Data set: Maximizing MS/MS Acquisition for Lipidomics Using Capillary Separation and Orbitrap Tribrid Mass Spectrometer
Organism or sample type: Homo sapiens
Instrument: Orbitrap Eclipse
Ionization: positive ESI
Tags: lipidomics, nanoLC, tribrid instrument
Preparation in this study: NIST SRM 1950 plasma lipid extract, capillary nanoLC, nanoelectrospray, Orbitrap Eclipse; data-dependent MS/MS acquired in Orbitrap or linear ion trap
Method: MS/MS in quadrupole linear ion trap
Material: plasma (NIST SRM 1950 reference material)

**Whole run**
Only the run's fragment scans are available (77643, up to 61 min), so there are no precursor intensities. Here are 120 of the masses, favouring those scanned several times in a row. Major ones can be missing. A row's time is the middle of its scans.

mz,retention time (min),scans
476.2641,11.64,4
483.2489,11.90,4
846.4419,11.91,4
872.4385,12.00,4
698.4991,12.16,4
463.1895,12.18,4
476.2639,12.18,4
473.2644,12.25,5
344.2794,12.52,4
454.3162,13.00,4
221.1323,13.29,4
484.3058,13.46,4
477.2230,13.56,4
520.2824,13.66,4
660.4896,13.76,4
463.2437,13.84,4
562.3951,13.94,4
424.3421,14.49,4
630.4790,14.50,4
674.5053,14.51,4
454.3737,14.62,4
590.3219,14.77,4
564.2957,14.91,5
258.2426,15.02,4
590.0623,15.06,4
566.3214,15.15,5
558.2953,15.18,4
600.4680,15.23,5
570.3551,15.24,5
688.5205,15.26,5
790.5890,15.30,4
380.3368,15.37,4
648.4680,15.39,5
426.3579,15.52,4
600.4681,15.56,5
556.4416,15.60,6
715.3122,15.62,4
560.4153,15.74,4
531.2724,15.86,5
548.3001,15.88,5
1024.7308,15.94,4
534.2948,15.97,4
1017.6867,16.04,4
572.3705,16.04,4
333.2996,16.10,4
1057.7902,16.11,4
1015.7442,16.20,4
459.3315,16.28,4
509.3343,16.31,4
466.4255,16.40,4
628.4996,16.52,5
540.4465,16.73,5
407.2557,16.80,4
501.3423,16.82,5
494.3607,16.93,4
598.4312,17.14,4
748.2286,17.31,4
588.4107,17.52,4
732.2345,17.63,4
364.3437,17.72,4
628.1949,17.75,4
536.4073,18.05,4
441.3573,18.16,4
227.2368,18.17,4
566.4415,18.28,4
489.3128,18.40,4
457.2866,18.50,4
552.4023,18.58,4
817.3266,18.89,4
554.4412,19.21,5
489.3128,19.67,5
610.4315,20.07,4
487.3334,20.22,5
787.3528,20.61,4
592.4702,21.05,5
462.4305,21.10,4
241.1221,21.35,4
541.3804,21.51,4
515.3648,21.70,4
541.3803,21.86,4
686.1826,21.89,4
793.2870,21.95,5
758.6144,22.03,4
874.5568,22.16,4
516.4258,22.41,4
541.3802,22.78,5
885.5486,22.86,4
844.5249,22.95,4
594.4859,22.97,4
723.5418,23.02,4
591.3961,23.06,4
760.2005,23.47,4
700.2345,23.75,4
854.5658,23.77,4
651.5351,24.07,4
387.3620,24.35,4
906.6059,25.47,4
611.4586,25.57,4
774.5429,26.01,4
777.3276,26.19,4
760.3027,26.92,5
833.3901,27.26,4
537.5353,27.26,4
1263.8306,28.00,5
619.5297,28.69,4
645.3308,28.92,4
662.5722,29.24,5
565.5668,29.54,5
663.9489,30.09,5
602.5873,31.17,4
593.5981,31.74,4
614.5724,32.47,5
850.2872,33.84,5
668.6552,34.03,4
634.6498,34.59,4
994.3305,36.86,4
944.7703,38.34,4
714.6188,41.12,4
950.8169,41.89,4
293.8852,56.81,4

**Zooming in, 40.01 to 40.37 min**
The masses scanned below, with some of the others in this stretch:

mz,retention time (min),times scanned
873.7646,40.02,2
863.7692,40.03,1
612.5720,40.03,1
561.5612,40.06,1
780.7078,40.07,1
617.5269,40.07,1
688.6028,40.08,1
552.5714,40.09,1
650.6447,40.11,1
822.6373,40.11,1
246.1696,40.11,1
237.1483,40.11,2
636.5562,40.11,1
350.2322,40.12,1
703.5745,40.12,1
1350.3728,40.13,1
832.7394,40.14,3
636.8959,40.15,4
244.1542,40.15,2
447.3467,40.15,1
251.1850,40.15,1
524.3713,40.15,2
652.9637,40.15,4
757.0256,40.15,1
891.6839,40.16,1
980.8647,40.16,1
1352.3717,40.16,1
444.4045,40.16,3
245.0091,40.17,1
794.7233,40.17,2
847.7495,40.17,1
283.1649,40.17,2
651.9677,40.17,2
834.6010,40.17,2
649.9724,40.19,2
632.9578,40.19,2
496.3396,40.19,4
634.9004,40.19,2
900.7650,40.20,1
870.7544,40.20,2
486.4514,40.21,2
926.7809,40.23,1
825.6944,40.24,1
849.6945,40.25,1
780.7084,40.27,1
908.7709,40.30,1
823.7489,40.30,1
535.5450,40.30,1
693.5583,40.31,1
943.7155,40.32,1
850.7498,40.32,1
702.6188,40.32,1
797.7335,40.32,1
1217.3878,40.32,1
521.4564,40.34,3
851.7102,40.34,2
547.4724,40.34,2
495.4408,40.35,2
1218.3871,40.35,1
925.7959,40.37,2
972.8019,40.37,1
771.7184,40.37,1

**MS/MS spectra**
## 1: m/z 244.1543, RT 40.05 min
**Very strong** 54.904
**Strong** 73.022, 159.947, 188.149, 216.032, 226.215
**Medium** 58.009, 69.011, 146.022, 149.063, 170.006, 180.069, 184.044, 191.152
Tentative composition C12H22NO4+. Much of the strong signal is not assigned to this ion.

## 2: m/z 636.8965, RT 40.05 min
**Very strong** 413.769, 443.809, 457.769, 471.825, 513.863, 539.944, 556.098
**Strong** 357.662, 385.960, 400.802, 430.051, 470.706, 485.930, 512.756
Reads as inorganic or metal-containing ion. (p = 0.65)

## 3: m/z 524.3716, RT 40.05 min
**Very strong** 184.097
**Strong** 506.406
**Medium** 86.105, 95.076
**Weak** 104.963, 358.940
Composition C26H55NO7P+; not identified further. (p = 0.95). Likely class: Glycerophospholipids. This scan alone may not settle the call.
Peak assignments: 184.097 = C9H14NO3+

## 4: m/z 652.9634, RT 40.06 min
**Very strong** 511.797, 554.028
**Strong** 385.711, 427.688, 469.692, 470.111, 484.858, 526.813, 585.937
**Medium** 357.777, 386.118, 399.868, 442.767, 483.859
Reads as inorganic or metal-containing ion. (p = 0.65)

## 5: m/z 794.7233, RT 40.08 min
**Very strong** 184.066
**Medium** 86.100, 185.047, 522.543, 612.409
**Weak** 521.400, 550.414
Tentative composition C49H96NO6+. Much of the strong signal is not assigned to this ion.

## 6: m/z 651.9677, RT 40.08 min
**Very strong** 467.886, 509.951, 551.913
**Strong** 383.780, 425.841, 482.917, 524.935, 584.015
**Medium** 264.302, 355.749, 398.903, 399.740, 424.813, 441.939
Reads as inorganic or metal-containing ion. (p = 0.65)

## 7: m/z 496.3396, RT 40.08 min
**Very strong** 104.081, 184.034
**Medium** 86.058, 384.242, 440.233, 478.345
Composition C24H51NO7P+; not identified further. This scan alone may not settle the call. Much of the strong signal is not assigned to this ion.

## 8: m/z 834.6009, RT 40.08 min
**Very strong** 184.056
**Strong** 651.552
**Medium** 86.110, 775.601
Tentative composition C48H85NO8P+. This scan alone may not settle the call.

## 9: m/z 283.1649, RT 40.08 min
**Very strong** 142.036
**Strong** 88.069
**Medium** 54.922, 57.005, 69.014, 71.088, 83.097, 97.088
Tentative composition C14H23N2O4+. This scan alone may not settle the call. (p = 0.73).
Structure candidates for C7H11NO2 [2M+H]+, most likely first: 1-morpholin-4-ylprop-2-en-1-one, C=CC(=O)N1CCOCC1 0.24; none of these 0.76
Peak assignments: 142.036 = C5H6N2O3+•

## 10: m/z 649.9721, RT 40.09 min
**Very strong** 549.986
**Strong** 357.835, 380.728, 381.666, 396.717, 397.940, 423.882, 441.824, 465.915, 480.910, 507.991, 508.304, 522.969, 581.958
Reads as inorganic or metal-containing ion. (p = 0.65)

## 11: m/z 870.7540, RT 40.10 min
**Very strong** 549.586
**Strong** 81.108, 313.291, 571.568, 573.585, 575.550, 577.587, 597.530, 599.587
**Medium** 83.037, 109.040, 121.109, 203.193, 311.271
Tentative composition C55H100NO6+.

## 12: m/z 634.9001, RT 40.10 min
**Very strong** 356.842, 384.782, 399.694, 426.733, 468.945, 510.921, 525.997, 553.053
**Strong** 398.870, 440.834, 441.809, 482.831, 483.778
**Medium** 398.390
Reads as inorganic or metal-containing ion. (p = 0.65)

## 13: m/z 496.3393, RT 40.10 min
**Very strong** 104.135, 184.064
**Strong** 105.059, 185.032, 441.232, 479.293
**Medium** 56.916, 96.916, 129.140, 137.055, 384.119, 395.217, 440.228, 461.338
Tentative composition C24H51NO7P+. Much of the strong signal is not assigned to this ion.

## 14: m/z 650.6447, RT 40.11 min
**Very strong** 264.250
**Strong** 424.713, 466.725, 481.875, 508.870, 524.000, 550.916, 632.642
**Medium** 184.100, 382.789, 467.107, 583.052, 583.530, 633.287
Tentative composition C42H84NO3+. Much of the strong signal is not assigned to this ion.

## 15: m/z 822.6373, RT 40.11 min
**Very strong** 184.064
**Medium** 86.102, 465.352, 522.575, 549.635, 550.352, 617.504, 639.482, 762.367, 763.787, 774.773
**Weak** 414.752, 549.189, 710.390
Tentatively the lipid PC 40:3 (C48H90NO8P, [M+H-H2O]+). (p = 0.57).
Peak assignments: 617.504 = C39H70O3P+

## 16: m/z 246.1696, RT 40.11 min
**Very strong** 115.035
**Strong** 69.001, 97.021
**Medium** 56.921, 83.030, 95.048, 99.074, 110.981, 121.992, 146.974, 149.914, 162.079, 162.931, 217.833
Tentative composition C12H24NO4+. Much of the strong signal is not assigned to this ion.

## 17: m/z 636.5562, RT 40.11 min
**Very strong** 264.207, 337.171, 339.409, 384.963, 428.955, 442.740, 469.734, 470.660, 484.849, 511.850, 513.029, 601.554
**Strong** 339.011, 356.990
Tentative composition C39H74NO5+. This scan alone may not settle the call. Much of the strong signal is not assigned to this ion.

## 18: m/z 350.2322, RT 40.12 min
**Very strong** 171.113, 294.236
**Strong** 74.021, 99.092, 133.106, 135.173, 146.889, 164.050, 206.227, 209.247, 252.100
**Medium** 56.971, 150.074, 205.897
Tentative composition C20H32NO4+. Much of the strong signal is not assigned to this ion.

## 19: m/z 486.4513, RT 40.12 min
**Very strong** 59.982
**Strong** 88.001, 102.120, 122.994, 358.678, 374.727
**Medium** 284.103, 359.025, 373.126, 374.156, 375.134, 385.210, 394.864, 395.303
Tentative composition C29H60NO4+. Much of the strong signal is not assigned to this ion.

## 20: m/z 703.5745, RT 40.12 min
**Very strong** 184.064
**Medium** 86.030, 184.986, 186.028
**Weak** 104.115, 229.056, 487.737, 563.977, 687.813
Tentative composition C39H80N2O6P+. (p = 0.66)

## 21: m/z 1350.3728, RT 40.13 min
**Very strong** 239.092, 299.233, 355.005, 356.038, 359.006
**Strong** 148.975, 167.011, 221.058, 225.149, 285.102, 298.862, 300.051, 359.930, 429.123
Reads as siloxane background ion. This scan alone may not settle the call. (p = 0.93)

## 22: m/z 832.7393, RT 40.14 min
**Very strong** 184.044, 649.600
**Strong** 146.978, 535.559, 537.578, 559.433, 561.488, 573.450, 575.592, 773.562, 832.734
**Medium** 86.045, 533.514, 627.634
Tentative composition C52H98NO6+.

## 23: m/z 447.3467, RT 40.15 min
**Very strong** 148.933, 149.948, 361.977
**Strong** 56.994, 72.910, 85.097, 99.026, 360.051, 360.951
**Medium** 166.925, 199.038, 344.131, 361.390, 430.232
Tentative composition C28H47O4+. Much of the strong signal is not assigned to this ion.

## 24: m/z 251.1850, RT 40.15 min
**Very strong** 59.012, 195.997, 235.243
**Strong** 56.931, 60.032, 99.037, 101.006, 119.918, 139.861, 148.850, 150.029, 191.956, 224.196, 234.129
Formula: undetermined. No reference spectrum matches.

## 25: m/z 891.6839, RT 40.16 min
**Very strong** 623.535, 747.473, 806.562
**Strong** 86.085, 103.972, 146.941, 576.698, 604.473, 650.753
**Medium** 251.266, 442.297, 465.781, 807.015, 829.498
Tentative composition C55H96KO6+. This ion alone may not settle the call.

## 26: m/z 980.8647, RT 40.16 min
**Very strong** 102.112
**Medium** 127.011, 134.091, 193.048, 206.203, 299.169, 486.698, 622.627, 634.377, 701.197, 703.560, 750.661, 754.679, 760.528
Tentative composition C63H114NO6+. Much of the strong signal is not assigned to this ion.

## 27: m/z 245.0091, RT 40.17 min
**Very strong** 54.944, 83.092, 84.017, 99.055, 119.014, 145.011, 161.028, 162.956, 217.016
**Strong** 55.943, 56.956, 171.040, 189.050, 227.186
Formula: undetermined. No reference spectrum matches.

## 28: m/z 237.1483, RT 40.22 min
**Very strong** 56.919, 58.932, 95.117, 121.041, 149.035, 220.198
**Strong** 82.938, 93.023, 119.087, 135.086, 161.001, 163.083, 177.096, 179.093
Formula: undetermined. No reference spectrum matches.

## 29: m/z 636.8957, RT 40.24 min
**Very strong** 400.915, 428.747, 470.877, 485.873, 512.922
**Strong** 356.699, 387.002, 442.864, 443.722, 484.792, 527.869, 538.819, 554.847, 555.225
Reads as inorganic or metal-containing ion. (p = 0.65)

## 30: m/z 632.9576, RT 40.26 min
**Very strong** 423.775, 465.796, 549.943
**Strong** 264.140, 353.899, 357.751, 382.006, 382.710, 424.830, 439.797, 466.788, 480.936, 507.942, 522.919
Reads as inorganic or metal-containing ion. (p = 0.65)

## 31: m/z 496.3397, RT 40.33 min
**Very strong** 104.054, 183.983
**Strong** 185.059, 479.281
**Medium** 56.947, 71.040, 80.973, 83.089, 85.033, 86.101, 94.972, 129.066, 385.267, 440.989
Tentative composition C24H51NO7P+. Much of the strong signal is not assigned to this ion.

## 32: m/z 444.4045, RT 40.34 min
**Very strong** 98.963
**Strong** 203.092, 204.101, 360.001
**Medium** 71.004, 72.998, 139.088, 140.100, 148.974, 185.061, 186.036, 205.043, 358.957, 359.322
Tentative composition C26H54NO4+. Much of the strong signal is not assigned to this ion.

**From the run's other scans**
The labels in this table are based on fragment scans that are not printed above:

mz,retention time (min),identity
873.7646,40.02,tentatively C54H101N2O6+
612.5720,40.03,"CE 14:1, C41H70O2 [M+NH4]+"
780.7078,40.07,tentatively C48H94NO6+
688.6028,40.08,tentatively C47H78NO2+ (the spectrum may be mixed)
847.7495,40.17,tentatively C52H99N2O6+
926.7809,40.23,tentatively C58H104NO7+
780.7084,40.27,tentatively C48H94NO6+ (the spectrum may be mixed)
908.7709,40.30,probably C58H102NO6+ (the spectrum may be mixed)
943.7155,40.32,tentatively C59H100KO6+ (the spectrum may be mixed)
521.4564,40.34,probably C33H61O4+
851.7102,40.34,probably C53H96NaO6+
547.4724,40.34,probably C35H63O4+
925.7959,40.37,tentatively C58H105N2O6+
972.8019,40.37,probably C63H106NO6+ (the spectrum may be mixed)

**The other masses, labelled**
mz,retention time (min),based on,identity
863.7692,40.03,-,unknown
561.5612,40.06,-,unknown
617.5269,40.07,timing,probably [M+Na]+ of the molecule that gives 612.5720 (CE 14:1)
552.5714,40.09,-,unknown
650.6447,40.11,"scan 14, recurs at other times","tentatively C42H84NO3+ (the spectrum may be mixed) (perhaps background, or a peak's tail)"
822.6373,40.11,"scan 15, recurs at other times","tentatively PC 40:3, C48H90NO8P [M+H-H2O]+ (perhaps background, or a peak's tail)"
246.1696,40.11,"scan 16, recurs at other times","tentatively C12H24NO4+ (the spectrum may be mixed) (perhaps background, or a peak's tail)"
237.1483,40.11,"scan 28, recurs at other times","unknown (perhaps background, or a peak's tail)"
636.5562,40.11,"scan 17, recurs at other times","tentatively C39H74NO5+ (the spectrum may be mixed) (perhaps background, or a peak's tail)"
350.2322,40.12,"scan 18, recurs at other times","tentatively C20H32NO4+ (the spectrum may be mixed) (perhaps background, or a peak's tail)"
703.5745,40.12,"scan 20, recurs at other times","tentatively C39H80N2O6P+ (perhaps background, or a peak's tail)"
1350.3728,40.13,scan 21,probably a siloxane background ion
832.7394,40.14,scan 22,tentatively C52H98NO6+
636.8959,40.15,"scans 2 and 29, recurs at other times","probably an inorganic or metal-containing ion (perhaps background, or a peak's tail)"
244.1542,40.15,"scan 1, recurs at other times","tentatively C12H22NO4+ (the spectrum may be mixed) (perhaps background, or a peak's tail)"
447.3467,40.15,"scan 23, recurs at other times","tentatively C28H47O4+ (the spectrum may be mixed) (perhaps background, or a peak's tail)"
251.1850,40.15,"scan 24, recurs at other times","unknown (perhaps background, or a peak's tail)"
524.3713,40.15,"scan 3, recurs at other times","probably C26H55NO7P+ (perhaps background, or a peak's tail)"
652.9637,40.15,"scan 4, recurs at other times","probably an inorganic or metal-containing ion (perhaps background, or a peak's tail)"
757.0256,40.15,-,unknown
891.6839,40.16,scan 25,tentatively C55H96KO6+
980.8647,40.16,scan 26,tentatively C63H114NO6+ (the spectrum may be mixed)
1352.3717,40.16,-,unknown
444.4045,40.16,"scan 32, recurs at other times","tentatively C26H54NO4+ (the spectrum may be mixed) (perhaps background, or a peak's tail)"
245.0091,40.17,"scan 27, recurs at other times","unknown (perhaps background, or a peak's tail)"
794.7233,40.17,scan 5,tentatively C49H96NO6+ (the spectrum may be mixed)
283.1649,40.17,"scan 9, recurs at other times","tentatively C14H23N2O4+ (perhaps background, or a peak's tail)"
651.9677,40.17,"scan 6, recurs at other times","probably an inorganic or metal-containing ion (perhaps background, or a peak's tail)"
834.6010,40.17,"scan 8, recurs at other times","tentatively C48H85NO8P+ (perhaps background, or a peak's tail)"
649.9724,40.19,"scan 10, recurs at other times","probably an inorganic or metal-containing ion (perhaps background, or a peak's tail)"
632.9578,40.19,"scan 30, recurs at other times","probably an inorganic or metal-containing ion (perhaps background, or a peak's tail)"
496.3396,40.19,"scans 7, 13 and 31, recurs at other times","probably C24H51NO7P+ (the spectrum may be mixed) (perhaps background, or a peak's tail)"
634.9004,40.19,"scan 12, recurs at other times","probably an inorganic or metal-containing ion (perhaps background, or a peak's tail)"
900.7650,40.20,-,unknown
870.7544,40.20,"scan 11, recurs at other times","tentatively C55H100NO6+ (perhaps background, or a peak's tail)"
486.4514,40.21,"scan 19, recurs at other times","tentatively C29H60NO4+ (the spectrum may be mixed) (perhaps background, or a peak's tail)"
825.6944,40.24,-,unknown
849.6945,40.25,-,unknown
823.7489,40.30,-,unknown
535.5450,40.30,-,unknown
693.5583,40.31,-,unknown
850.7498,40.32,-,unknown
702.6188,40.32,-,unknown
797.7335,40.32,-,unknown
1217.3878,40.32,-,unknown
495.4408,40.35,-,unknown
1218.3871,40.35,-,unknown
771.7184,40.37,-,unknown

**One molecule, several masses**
- At 40.03 min, 2 masses probably come from one molecule, CE 14:1 (C41H70O2): 612.5720 [M+NH4]+ and 617.5269 [M+Na]+.